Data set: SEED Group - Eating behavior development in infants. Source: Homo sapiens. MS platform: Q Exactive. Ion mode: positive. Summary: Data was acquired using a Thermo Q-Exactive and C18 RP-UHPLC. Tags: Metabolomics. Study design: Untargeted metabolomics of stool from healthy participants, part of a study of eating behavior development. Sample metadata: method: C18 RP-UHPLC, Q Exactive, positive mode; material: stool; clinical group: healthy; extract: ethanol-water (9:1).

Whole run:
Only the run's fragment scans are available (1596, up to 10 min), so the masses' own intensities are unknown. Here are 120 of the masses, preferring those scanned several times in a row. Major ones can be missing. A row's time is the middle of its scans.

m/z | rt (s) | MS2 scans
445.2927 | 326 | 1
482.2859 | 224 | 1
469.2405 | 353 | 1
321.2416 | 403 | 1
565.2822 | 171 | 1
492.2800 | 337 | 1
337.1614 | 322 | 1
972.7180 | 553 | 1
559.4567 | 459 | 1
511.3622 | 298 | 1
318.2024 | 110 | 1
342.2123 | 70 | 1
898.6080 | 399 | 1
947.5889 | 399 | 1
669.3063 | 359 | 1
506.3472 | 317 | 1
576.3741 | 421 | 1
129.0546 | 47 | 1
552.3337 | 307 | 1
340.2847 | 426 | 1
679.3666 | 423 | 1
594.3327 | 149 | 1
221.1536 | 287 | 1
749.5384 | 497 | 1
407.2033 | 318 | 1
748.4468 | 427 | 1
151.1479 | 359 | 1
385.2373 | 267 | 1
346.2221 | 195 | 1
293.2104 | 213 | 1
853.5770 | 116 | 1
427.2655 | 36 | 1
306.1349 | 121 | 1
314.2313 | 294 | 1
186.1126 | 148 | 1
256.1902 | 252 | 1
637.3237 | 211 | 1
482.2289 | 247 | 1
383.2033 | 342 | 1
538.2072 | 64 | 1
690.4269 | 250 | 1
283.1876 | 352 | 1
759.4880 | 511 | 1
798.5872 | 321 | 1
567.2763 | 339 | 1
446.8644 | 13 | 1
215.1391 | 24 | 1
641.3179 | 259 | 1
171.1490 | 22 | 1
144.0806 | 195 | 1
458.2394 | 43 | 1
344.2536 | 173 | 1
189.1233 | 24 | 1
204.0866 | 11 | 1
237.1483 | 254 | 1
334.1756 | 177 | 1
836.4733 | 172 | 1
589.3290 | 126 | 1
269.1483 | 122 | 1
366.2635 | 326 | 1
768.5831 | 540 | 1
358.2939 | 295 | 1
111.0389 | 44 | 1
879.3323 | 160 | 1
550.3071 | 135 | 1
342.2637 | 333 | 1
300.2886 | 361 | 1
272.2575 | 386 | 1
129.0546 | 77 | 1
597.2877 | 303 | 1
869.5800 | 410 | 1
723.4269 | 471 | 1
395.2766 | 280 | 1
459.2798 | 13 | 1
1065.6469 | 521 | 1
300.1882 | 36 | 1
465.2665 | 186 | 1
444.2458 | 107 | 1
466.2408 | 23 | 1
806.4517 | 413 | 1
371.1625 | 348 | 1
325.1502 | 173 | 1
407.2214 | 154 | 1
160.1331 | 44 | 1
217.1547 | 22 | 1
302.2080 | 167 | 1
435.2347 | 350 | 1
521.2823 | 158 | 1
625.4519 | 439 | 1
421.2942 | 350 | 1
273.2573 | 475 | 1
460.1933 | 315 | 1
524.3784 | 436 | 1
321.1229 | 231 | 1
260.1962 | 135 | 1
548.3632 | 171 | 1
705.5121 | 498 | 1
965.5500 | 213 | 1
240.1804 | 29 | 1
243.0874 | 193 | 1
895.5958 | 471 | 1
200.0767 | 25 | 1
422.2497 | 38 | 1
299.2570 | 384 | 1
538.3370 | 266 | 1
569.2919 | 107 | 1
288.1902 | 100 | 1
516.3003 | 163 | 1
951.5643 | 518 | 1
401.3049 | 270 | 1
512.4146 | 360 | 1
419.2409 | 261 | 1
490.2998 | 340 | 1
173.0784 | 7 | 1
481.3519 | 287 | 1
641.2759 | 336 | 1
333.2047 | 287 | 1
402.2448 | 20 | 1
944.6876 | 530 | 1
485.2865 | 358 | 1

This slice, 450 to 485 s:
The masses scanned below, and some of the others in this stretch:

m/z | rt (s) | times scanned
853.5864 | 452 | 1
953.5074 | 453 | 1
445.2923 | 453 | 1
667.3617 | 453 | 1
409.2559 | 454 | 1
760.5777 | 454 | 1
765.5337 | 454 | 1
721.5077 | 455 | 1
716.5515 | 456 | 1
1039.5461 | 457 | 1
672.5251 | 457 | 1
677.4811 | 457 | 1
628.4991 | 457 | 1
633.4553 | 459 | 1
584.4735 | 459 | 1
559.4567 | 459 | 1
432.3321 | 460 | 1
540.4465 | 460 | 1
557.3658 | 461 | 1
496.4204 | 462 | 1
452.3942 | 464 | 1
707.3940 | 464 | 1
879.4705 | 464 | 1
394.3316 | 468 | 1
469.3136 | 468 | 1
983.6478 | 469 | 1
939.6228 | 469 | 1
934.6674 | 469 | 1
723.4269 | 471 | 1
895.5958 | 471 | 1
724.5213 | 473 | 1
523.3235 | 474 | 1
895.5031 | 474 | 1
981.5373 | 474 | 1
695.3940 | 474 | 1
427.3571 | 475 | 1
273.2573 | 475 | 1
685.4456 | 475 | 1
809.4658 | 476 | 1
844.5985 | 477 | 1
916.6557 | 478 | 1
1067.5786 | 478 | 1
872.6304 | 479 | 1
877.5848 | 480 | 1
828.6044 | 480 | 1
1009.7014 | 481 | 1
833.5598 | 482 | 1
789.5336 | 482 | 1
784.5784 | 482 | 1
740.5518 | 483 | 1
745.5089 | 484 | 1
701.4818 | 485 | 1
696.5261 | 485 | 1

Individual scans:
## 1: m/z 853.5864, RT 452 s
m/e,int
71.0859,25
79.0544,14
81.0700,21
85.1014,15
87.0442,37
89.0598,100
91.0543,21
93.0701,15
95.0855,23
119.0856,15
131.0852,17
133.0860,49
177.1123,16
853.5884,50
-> Likely formula C42H86O15 ([M+Na]+, ion C42H86NaO15+). This ion alone may not settle the call.
Peak assignments: 853.5884: C42H86NaO15+ precursor; 177.1123: C8H17O4+; 131.0852: C10H11+; 119.0856: C9H11+; 95.0855: C7H11+; 93.0701: C7H9+; 91.0543: C7H7+; 89.0598: C4H9O2+; 87.0442: C4H7O2+; 85.1014: C6H13+; 81.0700: C6H9+; 79.0544: C6H7+; 71.0859: C5H11+

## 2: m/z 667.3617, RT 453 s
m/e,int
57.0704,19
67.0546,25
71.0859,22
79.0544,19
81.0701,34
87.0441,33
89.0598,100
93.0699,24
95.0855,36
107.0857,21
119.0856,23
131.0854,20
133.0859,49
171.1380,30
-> Low-mass fragments fit 131.0854 C10H11+, 119.0856 C9H11+, 107.0857 C8H11+, 95.0855 C7H11+, 93.0699 C7H9+, 89.0598 C4H9O2+, 87.0441 C4H7O2+, 81.0701 C6H9+, 79.0544 C6H7+, 71.0859 C5H11+, 67.0546 C5H7+, 57.0704 C4H9+. Possible markers: 89.0598 (polyethylene glycol unit). No formula scored well. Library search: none.

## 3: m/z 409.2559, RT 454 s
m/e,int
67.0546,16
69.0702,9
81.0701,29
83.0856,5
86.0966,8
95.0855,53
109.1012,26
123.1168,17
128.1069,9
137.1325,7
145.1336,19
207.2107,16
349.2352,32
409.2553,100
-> Losses from the precursor: C2H4O2 to 349.2352. Low-mass fragments fit 145.1336 C7H17N2O+, 137.1325 C10H17+, 128.1069 C7H14NO+, 123.1168 C9H15+, 109.1012 C8H13+, 95.0855 C7H11+, 86.0966 C5H12N+, 83.0856 C6H11+, 81.0701 C6H9+, 69.0702 C5H9+, 67.0546 C5H7+. Possible markers: 86.0966 (leucine or isoleucine immonium). Candidate ion formulas, none certain: C19H33N6O4+, score 0.13. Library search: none.

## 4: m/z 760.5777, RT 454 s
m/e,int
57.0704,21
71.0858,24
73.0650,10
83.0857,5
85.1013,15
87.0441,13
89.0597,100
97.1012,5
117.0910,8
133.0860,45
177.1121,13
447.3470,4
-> Tentatively CCCCCCCCCCCCCCOCCOCCOCCOCCOCCOCCOCCOCCOCCOCCOCCOCCO or a related isomer (C38H78O13, [M+NH4]+).
Peak assignments: 177.1121: C8H17O4+; 117.0910: C6H13O2+; 97.1012: C7H13+; 89.0597: C4H9O2+; 87.0441: C4H7O2+; 85.1013: C6H13+; 83.0857: C6H11+; 73.0650: C4H9O+; 71.0858: C5H11+; 57.0704: C4H9+

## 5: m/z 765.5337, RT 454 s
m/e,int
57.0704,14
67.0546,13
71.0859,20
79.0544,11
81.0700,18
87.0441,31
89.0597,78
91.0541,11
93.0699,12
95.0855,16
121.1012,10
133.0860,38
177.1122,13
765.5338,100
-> Appears at about the same time as scan 4, and the two masses fit one molecule, C38H78O13, as [M+NH4]+ there and [M+Na]+ here. Tentatively CCCCCCCCCCCCCCOCCOCCOCCOCCOCCOCCOCCOCCOCCOCCOCCOCCO or a related isomer (C38H78O13, [M+Na]+). This ion alone may not settle the call.
Peak assignments: 765.5338: C38H78NaO13+ precursor; 177.1122: C8H17O4+; 95.0855: C7H11+; 93.0699: C7H9+; 91.0541: C7H7+; 89.0597: C4H9O2+; 87.0441: C4H7O2+; 81.0700: C6H9+; 79.0544: C6H7+; 71.0859: C5H11+; 67.0546: C5H7+; 57.0704: C4H9+

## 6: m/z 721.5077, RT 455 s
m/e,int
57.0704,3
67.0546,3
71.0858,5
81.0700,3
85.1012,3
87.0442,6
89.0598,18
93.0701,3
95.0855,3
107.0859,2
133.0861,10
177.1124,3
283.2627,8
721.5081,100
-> Likely formula C36H74O12 ([M+Na]+, ion C36H74NaO12+). This ion alone may not settle the call.
Peak assignments: 721.5081: C36H74NaO12+ precursor; 283.2627: C18H35O2+; 177.1124: C8H17O4+; 107.0859: C8H11+; 95.0855: C7H11+; 93.0701: C7H9+; 89.0598: C4H9O2+; 87.0442: C4H7O2+; 85.1012: C6H13+; 81.0700: C6H9+; 71.0858: C5H11+; 67.0546: C5H7+; 57.0704: C4H9+

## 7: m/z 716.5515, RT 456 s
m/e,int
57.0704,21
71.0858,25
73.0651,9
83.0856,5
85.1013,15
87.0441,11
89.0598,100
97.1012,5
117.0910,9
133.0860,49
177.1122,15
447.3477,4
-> Elutes with scan 6, and the two masses fit one molecule, C36H74O12, as [M+Na]+ there and [M+NH4]+ here. Tentatively CCCCCCCCCCCCCCOCCOCCOCCOCCOCCOCCOCCOCCOCCOCCOCCO or a related isomer (C36H74O12, [M+NH4]+).
Peak assignments: 177.1122: C8H17O4+; 117.0910: C6H13O2+; 97.1012: C7H13+; 89.0598: C4H9O2+; 87.0441: C4H7O2+; 85.1013: C6H13+; 83.0856: C6H11+; 73.0651: C4H9O+; 71.0858: C5H11+; 57.0704: C4H9+

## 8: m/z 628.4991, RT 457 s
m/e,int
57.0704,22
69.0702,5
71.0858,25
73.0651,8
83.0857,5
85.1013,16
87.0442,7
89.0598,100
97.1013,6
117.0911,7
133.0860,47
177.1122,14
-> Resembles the [M+NH4]+ spectrum of Polidocanol (CCCCCCCCCCCCOCCOCCOCCOCCOCCOCCOCCOCCOCCO, m/z 600.4681); the precursor differs by +C2H4. So [M+NH4]+ of C32H66O10. Reads as C2H4 more (chain two carbons longer, or two methyls).
Peak assignments: 177.1122: C8H17O4+; 117.0911: C6H13O2+; 97.1013: C7H13+; 89.0598: C4H9O2+; 87.0442: C4H7O2+; 85.1013: C6H13+; 83.0857: C6H11+; 73.0651: C4H9O+; 71.0858: C5H11+; 69.0702: C5H9+; 57.0704: C4H9+

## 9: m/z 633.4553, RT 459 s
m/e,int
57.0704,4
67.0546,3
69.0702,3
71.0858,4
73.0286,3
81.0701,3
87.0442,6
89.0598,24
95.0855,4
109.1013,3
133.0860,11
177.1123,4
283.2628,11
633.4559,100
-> Appears at about the same time as scan 8, and together they fit one molecule, C32H66O10, as [M+NH4]+ there and [M+Na]+ here. So this ion is probably C32H66NaO10+.
Peak assignments: 633.4559: C32H66NaO10+ precursor; 283.2628: C18H35O2+; 177.1123: C8H17O4+; 109.1013: C8H13+; 95.0855: C7H11+; 89.0598: C4H9O2+; 87.0442: C4H7O2+; 81.0701: C6H9+; 73.0286: C3H5O2+; 71.0858: C5H11+; 69.0702: C5H9+; 67.0546: C5H7+; 57.0704: C4H9+

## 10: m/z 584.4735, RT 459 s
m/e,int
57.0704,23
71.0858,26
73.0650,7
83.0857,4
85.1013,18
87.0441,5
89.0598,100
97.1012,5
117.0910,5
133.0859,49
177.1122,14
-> Tentatively CCCCCCCCCCCCCCOCCOCCOCCOCCOCCOCCOCCOCCO or a related isomer (C30H62O9, [M+NH4]+).
Peak assignments: 177.1122: C8H17O4+; 117.0910: C6H13O2+; 97.1012: C7H13+; 89.0598: C4H9O2+; 87.0441: C4H7O2+; 85.1013: C6H13+; 83.0857: C6H11+; 73.0650: C4H9O+; 71.0858: C5H11+; 57.0704: C4H9+

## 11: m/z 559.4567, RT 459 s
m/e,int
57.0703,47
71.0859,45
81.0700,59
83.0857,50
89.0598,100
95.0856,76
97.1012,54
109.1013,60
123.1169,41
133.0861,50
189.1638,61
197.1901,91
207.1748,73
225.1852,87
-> Candidate ion formulas, none certain: C32H63O7+, score 0.88. If right, neutral C32H62O7, [M+H]+. Assuming C32H63O7+: fragments: 225.1852 C14H25O2+, 207.1748 C14H23O+, 197.1901 C13H25O+, 189.1638 C14H21+, 123.1169 C9H15+, 109.1013 C8H13+, 97.1012 C7H13+, 95.0856 C7H11+, 83.0857 C6H11+, 81.0700 C6H9+, 71.0859 C5H11+, 57.0703 C4H9+. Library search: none.

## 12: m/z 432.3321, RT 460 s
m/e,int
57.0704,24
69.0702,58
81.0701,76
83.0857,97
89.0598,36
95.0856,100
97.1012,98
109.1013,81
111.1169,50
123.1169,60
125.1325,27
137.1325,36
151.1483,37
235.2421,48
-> Likely formula C23H42O6 ([M+NH4]+, ion C23H46NO6+).
Peak assignments: 235.2421: C17H31+; 151.1483: C11H19+; 137.1325: C10H17+; 125.1325: C9H17+; 123.1169: C9H15+; 111.1169: C8H15+; 109.1013: C8H13+; 97.1012: C7H13+; 95.0856: C7H11+; 83.0857: C6H11+; 81.0701: C6H9+; 69.0702: C5H9+; 57.0704: C4H9+

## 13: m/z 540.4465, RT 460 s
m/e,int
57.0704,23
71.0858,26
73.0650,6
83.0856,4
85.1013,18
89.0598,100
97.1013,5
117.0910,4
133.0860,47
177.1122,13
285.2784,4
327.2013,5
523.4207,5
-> Likely formula C28H58O8 ([M+NH4]+, ion C28H62NO8+).
Peak assignments: 523.4207: C28H59O8+ (loss of NH3); 327.2013: C14H31O8+; 285.2784: C18H37O2+; 117.0910: C6H13O2+; 97.1013: C7H13+; 85.1013: C6H13+; 83.0856: C6H11+; 73.0650: C4H9O+; 71.0858: C5H11+; 57.0704: C4H9+
Ranked candidates for C28H58O8 [M+NH4]+: CCCCCCCCCCCCCCOCCOCCOCCOCCOCCOCCOCCO (0.48); something else (0.52)

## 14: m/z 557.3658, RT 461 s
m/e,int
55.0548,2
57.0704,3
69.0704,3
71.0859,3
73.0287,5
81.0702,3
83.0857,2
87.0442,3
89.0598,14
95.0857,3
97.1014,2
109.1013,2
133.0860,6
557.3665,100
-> Likely formula C28H54O9 ([M+Na]+, ion C28H54NaO9+). This ion alone may not settle the call.
Peak assignments: 557.3665: C28H54NaO9+ precursor; 109.1013: C8H13+; 97.1014: C7H13+; 95.0857: C7H11+; 89.0598: C4H9O2+; 87.0442: C4H7O2+; 83.0857: C6H11+; 81.0702: C6H9+; 73.0287: C3H5O2+; 71.0859: C5H11+; 69.0704: C5H9+; 57.0704: C4H9+; 55.0548: C4H7+

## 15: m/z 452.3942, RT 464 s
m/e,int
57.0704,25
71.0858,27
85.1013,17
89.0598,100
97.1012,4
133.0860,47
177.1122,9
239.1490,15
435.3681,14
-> Tentatively CCCCCCCCCCCCCCOCCOCCOCCOCCOCCO or a related isomer (C24H50O6, [M+NH4]+).
Peak assignments: 435.3681: C24H51O6+ (loss of NH3); 239.1490: C10H23O6+; 97.1012: C7H13+; 85.1013: C6H13+; 71.0858: C5H11+; 57.0704: C4H9+

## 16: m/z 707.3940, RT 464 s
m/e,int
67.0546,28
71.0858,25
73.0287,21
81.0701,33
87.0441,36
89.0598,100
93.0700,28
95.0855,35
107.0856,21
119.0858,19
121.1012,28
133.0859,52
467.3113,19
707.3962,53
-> Low-mass fragments fit 119.0858 C9H11+, 107.0856 C8H11+, 95.0855 C7H11+, 93.0700 C7H9+, 89.0598 C4H9O2+, 87.0441 C4H7O2+, 81.0701 C6H9+, 73.0287 C3H5O2+, 71.0858 C5H11+, 67.0546 C5H7+. Possible markers: 89.0598 (polyethylene glycol unit). Candidate ion formulas, none certain: C31H64O15P+, score 0.14. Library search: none.

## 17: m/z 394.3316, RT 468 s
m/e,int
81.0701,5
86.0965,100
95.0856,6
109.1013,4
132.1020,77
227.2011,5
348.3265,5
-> [M+H]+ of FA 18:2 amide of leucine, C24H43NO3; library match, given at the level the spectrum supports.
Peak assignments: 348.3265: C23H42NO+ (loss of CH2O2); 227.2011: C14H27O2+; 132.1020: C6H14NO2+; 109.1013: C8H13+; 95.0856: C7H11+; 86.0965: C5H12N+; 81.0701: C6H9+

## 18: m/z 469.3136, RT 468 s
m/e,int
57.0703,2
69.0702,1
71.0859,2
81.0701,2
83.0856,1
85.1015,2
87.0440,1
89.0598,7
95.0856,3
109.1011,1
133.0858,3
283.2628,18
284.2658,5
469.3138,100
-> Ion formula probably C24H46NaO7+. This scan alone may not settle the call.
Peak assignments: 469.3138: C24H46NaO7+ precursor; 283.2628: C18H35O2+; 109.1011: C8H13+; 95.0856: C7H11+; 87.0440: C4H7O2+; 85.1015: C6H13+; 83.0856: C6H11+; 81.0701: C6H9+; 71.0859: C5H11+; 69.0702: C5H9+; 57.0703: C4H9+

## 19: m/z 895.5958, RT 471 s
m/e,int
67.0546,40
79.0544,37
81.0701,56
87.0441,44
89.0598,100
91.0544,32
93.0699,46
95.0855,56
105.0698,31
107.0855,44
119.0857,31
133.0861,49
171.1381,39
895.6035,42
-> Tentatively CCCCCCCCCCCCCCCC(=O)OCCOCCOCCOCCOCCOCCOCCOCCOCCOCCOCCOCCOCCOCCO or a related isomer (C44H88O16, [M+Na]+). This ion alone may not settle the call.
Peak assignments: 895.6035: C44H88NaO16+ precursor; 171.1381: C10H19O2+; 119.0857: C9H11+; 107.0855: C8H11+; 105.0698: C8H9+; 95.0855: C7H11+; 93.0699: C7H9+; 91.0544: C7H7+; 89.0598: C4H9O2+; 87.0441: C4H7O2+; 81.0701: C6H9+; 79.0544: C6H7+; 67.0546: C5H7+

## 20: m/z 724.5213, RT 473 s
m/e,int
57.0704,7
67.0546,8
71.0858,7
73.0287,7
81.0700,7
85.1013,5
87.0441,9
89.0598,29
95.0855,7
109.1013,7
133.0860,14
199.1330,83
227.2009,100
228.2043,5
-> Likely formula C37H70O12 ([M+NH4]+, ion C37H74NO12+).
Peak assignments: 227.2009: C14H27O2+; 199.1330: C11H19O3+; 109.1013: C8H13+; 95.0855: C7H11+; 89.0598: C4H9O2+; 87.0441: C4H7O2+; 85.1013: C6H13+; 81.0700: C6H9+; 73.0287: C3H5O2+; 71.0858: C5H11+; 67.0546: C5H7+; 57.0704: C4H9+

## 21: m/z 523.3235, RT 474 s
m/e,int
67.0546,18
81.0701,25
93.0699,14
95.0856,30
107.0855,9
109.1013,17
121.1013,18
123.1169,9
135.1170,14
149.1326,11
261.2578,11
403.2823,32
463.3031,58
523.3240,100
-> Likely formula C27H48O8 ([M+Na]+, ion C27H48NaO8+).
Peak assignments: 523.3240: C27H48NaO8+ precursor; 463.3031: C25H44NaO6+ (loss of C2H4O2); 261.2578: C19H33+; 149.1326: C11H17+; 135.1170: C10H15+; 123.1169: C9H15+; 109.1013: C8H13+; 107.0855: C8H11+; 95.0856: C7H11+; 93.0699: C7H9+; 81.0701: C6H9+; 67.0546: C5H7+

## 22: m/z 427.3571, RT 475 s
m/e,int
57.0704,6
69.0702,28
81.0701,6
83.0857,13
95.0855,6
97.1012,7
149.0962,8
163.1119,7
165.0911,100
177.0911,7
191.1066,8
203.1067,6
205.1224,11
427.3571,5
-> Likely formula C29H46O2 ([M+H]+, ion C29H47O2+).
Peak assignments: 427.3571: C29H47O2+ precursor; 205.1224: C13H17O2+; 203.1067: C13H15O2+; 191.1066: C12H15O2+; 177.0911: C11H13O2+; 165.0911: C10H13O2+; 163.1119: C11H15O+; 149.0962: C10H13O+; 97.1012: C7H13+; 95.0855: C7H11+; 83.0857: C6H11+; 81.0701: C6H9+; 69.0702: C5H9+; 57.0704: C4H9+
Ranked candidates for C29H46O2 [M+H]+: CC(C)=CCCC(C)=CCCC(C)CCCC1(C)CCc2c(C)c(O)c(C)c(C)c2O1 (0.49); something else (0.51)

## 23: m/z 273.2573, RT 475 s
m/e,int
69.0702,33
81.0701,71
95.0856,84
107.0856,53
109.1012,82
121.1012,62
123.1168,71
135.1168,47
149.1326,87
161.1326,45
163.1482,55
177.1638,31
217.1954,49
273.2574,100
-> The ion is C20H33+.
Peak assignments: 273.2574: C20H33+ precursor; 217.1954: C16H25+ (loss of C4H8); 177.1638: C13H21+ (loss of C7H12); 163.1482: C12H19+; 161.1326: C12H17+; 149.1326: C11H17+; 135.1168: C10H15+; 123.1168: C9H15+; 109.1012: C8H13+; 107.0856: C8H11+; 95.0856: C7H11+; 81.0701: C6H9+; 69.0702: C5H9+

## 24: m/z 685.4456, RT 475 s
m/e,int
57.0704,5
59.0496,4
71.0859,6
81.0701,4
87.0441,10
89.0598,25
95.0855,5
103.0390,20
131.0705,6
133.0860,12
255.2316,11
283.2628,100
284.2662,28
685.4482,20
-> Ion formula probably C35H66NaO11+. This ion alone may not settle the call.
Peak assignments: 685.4482: C35H66NaO11+ precursor; 283.2628: C18H35O2+; 255.2316: C16H31O2+; 131.0705: C6H11O3+; 103.0390: C4H7O3+; 95.0855: C7H11+; 89.0598: C4H9O2+; 87.0441: C4H7O2+; 81.0701: C6H9+; 71.0859: C5H11+; 59.0496: C3H7O+; 57.0704: C4H9+

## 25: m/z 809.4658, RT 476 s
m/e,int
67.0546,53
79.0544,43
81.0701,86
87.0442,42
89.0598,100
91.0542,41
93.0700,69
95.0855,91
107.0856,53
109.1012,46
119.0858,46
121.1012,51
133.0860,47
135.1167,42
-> Low-mass fragments fit 135.1167 C10H15+, 119.0858 C9H11+, 109.1012 C8H13+, 107.0856 C8H11+, 95.0855 C7H11+, 93.0700 C7H9+, 91.0542 C7H7+, 89.0598 C4H9O2+, 87.0442 C4H7O2+, 81.0701 C6H9+, 79.0544 C6H7+, 67.0546 C5H7+. Possible markers: 91.0542 (benzyl or tropylium), 89.0598 (polyethylene glycol unit). No formula scored well. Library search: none.

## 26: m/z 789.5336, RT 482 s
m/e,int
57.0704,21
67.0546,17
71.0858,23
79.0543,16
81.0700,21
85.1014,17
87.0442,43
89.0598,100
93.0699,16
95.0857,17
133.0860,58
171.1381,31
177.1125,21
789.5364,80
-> Likely formula C40H78O13 ([M+Na]+, ion C40H78NaO13+). This ion alone may not settle the call.
Peak assignments: 789.5364: C40H78NaO13+ precursor; 177.1125: C8H17O4+; 171.1381: C10H19O2+; 95.0857: C7H11+; 93.0699: C7H9+; 89.0598: C4H9O2+; 87.0442: C4H7O2+; 85.1014: C6H13+; 81.0700: C6H9+; 79.0543: C6H7+; 71.0858: C5H11+; 67.0546: C5H7+; 57.0704: C4H9+

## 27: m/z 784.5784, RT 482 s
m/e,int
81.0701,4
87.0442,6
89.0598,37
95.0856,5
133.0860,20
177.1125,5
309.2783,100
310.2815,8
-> Comes out with scan 26, and the two masses fit one molecule, C40H78O13, as [M+Na]+ there and [M+NH4]+ here. The ion is then C40H82NO13+.
Peak assignments: 309.2783: C20H37O2+; 177.1125: C8H17O4+; 95.0856: C7H11+; 89.0598: C4H9O2+; 87.0442: C4H7O2+; 81.0701: C6H9+
Ranked candidates for C40H78O13 [M+NH4]+: CCCCCCCCC=CCCCCCCCC(=O)OCCOCCOCCOCCOCCOCCOCCOCCOCCOCCOCCO (in silico) (0.20); something else (0.80)

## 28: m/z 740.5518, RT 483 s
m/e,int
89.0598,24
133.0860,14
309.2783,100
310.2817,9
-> Likely formula C38H74O12 ([M+NH4]+, ion C38H78NO12+).
Peak assignments: 309.2783: C20H37O2+; 89.0598: C4H9O2+
Ranked candidates for C38H74O12 [M+NH4]+: CCCCCCCCC=CCCCCCCCC(=O)OCCOCCOCCOCCOCCOCCOCCOCCOCCOCCO (in silico) (0.22); something else (0.78)

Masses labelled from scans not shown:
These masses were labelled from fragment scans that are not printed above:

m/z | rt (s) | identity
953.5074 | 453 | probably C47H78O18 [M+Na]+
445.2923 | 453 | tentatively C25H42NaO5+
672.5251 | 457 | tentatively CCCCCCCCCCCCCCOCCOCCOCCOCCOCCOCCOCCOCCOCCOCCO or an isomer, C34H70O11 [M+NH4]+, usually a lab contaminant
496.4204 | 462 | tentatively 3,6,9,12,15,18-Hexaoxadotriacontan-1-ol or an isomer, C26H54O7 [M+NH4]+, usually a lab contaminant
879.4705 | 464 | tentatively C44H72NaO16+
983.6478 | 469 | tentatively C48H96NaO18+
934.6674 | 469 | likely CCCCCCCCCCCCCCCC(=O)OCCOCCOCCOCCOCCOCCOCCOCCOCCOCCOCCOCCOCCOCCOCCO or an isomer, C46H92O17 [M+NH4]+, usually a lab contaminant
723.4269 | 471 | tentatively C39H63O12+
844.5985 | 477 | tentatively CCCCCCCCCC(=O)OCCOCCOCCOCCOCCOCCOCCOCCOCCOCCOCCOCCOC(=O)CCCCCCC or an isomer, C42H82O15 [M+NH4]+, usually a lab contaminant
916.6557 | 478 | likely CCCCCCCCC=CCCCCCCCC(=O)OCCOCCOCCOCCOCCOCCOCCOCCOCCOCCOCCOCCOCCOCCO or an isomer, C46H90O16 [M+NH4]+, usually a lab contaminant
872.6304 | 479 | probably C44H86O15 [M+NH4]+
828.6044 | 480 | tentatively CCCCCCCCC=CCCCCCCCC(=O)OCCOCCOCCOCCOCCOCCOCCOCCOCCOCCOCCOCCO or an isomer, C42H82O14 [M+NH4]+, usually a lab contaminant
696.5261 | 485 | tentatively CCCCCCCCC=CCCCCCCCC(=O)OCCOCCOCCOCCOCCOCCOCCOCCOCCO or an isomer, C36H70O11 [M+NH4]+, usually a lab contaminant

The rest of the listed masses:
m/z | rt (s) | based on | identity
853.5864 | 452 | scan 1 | probably C42H86O15 [M+Na]+
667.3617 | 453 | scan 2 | not assigned
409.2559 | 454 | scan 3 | not assigned
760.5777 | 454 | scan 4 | tentatively CCCCCCCCCCCCCCOCCOCCOCCOCCOCCOCCOCCOCCOCCOCCOCCOCCO or an isomer, C38H78O13 [M+NH4]+, usually a lab contaminant
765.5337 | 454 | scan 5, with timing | probably [M+Na]+ of the molecule that gives 760.5777 (C38H78O13), usually a lab contaminant
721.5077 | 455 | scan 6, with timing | probably [M+Na]+ of the molecule that gives 716.5515 (C36H74O12), usually a lab contaminant
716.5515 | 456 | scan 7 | tentatively CCCCCCCCCCCCCCOCCOCCOCCOCCOCCOCCOCCOCCOCCOCCOCCO or an isomer, C36H74O12 [M+NH4]+, usually a lab contaminant
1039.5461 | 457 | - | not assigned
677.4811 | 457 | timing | probably [M+Na]+ of the molecule that gives 672.5251 (C34H70O11), usually a lab contaminant
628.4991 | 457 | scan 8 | probably C32H66O10 [M+NH4]+, in a PEG-type series, so probably a contaminant
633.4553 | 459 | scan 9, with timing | probably [M+Na]+ of the molecule that gives 628.4991 (C32H66O10), in a PEG-type series, so probably a contaminant
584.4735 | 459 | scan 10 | tentatively CCCCCCCCCCCCCCOCCOCCOCCOCCOCCOCCOCCOCCO or an isomer, C30H62O9 [M+NH4]+, usually a lab contaminant
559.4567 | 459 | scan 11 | not assigned
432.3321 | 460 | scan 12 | probably C23H42O6 [M+NH4]+
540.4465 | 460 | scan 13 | probably C28H58O8 [M+NH4]+, in a PEG-type series, so probably a contaminant
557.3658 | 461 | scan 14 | probably C28H54O9 [M+Na]+
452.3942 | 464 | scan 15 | tentatively CCCCCCCCCCCCCCOCCOCCOCCOCCOCCO or an isomer, C24H50O6 [M+NH4]+, usually a lab contaminant
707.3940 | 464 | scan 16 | not assigned
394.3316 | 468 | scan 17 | putatively FA 18:2 amide of leucine, C24H43NO3 [M+H]+
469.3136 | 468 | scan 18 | tentatively C24H46NaO7+
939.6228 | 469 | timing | probably [M+Na]+ of the molecule that gives 934.6674 (C46H92O17), usually a lab contaminant
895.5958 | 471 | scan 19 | tentatively CCCCCCCCCCCCCCCC(=O)OCCOCCOCCOCCOCCOCCOCCOCCOCCOCCOCCOCCOCCOCCO or an isomer, C44H88O16 [M+Na]+, usually a lab contaminant
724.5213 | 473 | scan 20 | probably C37H70O12 [M+NH4]+
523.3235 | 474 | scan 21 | probably C27H48O8 [M+Na]+
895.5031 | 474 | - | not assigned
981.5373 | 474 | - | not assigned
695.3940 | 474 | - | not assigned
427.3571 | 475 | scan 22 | probably C29H46O2 [M+H]+
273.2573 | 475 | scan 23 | C20H33+
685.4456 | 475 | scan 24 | tentatively C35H66NaO11+
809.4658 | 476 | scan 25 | not assigned
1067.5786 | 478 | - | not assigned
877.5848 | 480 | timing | probably [M+Na]+ of the molecule that gives 872.6304 (C44H86O15)
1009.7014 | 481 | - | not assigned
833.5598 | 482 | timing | probably [M+Na]+ of the molecule that gives 828.6044 (C42H82O14), usually a lab contaminant
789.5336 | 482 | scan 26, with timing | probably [M+Na]+ of the molecule that gives 784.5784 (C40H78O13)
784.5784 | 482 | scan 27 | probably C40H78O13 [M+NH4]+
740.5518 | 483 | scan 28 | probably C38H74O12 [M+NH4]+
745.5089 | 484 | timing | probably [M+Na]+ of the molecule that gives 740.5518 (C38H74O12)
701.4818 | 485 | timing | probably [M+Na]+ of the molecule that gives 696.5261 (C36H70O11), usually a lab contaminant

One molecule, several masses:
- At 454 s, 2 masses probably come from one molecule, tentatively CCCCCCCCCCCCCCOCCOCCOCCOCCOCCOCCOCCOCCOCCOCCOCCOCCO or an isomer (C38H78O13), usually a lab contaminant: 760.5777 [M+NH4]+ and 765.5337 [M+Na]+.
- At 456 s, 2 masses probably come from one molecule, tentatively CCCCCCCCCCCCCCOCCOCCOCCOCCOCCOCCOCCOCCOCCOCCOCCO or an isomer (C36H74O12), usually a lab contaminant: 716.5515 [M+NH4]+ and 721.5077 [M+Na]+.
- At 457 s, 2 masses probably come from one molecule, tentatively CCCCCCCCCCCCCCOCCOCCOCCOCCOCCOCCOCCOCCOCCOCCO or an isomer (C34H70O11), usually a lab contaminant: 672.5251 [M+NH4]+ and 677.4811 [M+Na]+.
- At 457 s, 2 masses probably come from one molecule, C32H66O10, in a PEG-type series, so probably a contaminant: 628.4991 [M+NH4]+ and 633.4553 [M+Na]+.
- At 469 s, 2 masses probably come from one molecule, likely CCCCCCCCCCCCCCCC(=O)OCCOCCOCCOCCOCCOCCOCCOCCOCCOCCOCCOCCOCCOCCOCCO or an isomer (C46H92O17), usually a lab contaminant: 934.6674 [M+NH4]+ and 939.6228 [M+Na]+.
- At 479 s, 2 masses probably come from one molecule, C44H86O15: 872.6304 [M+NH4]+ and 877.5848 [M+Na]+.
- At 480 s, 2 masses probably come from one molecule, tentatively CCCCCCCCC=CCCCCCCCC(=O)OCCOCCOCCOCCOCCOCCOCCOCCOCCOCCOCCOCCO or an isomer (C42H82O14), usually a lab contaminant: 828.6044 [M+NH4]+ and 833.5598 [M+Na]+.
- At 482 s, 2 masses probably come from one molecule, C40H78O13: 784.5784 [M+NH4]+ and 789.5336 [M+Na]+.
- At 483 s, 2 masses probably come from one molecule, C38H74O12: 740.5518 [M+NH4]+ and 745.5089 [M+Na]+.
- At 485 s, 2 masses probably come from one molecule, tentatively CCCCCCCCC=CCCCCCCCC(=O)OCCOCCOCCOCCOCCOCCOCCOCCOCCO or an isomer (C36H70O11), usually a lab contaminant: 696.5261 [M+NH4]+ and 701.4818 [M+Na]+.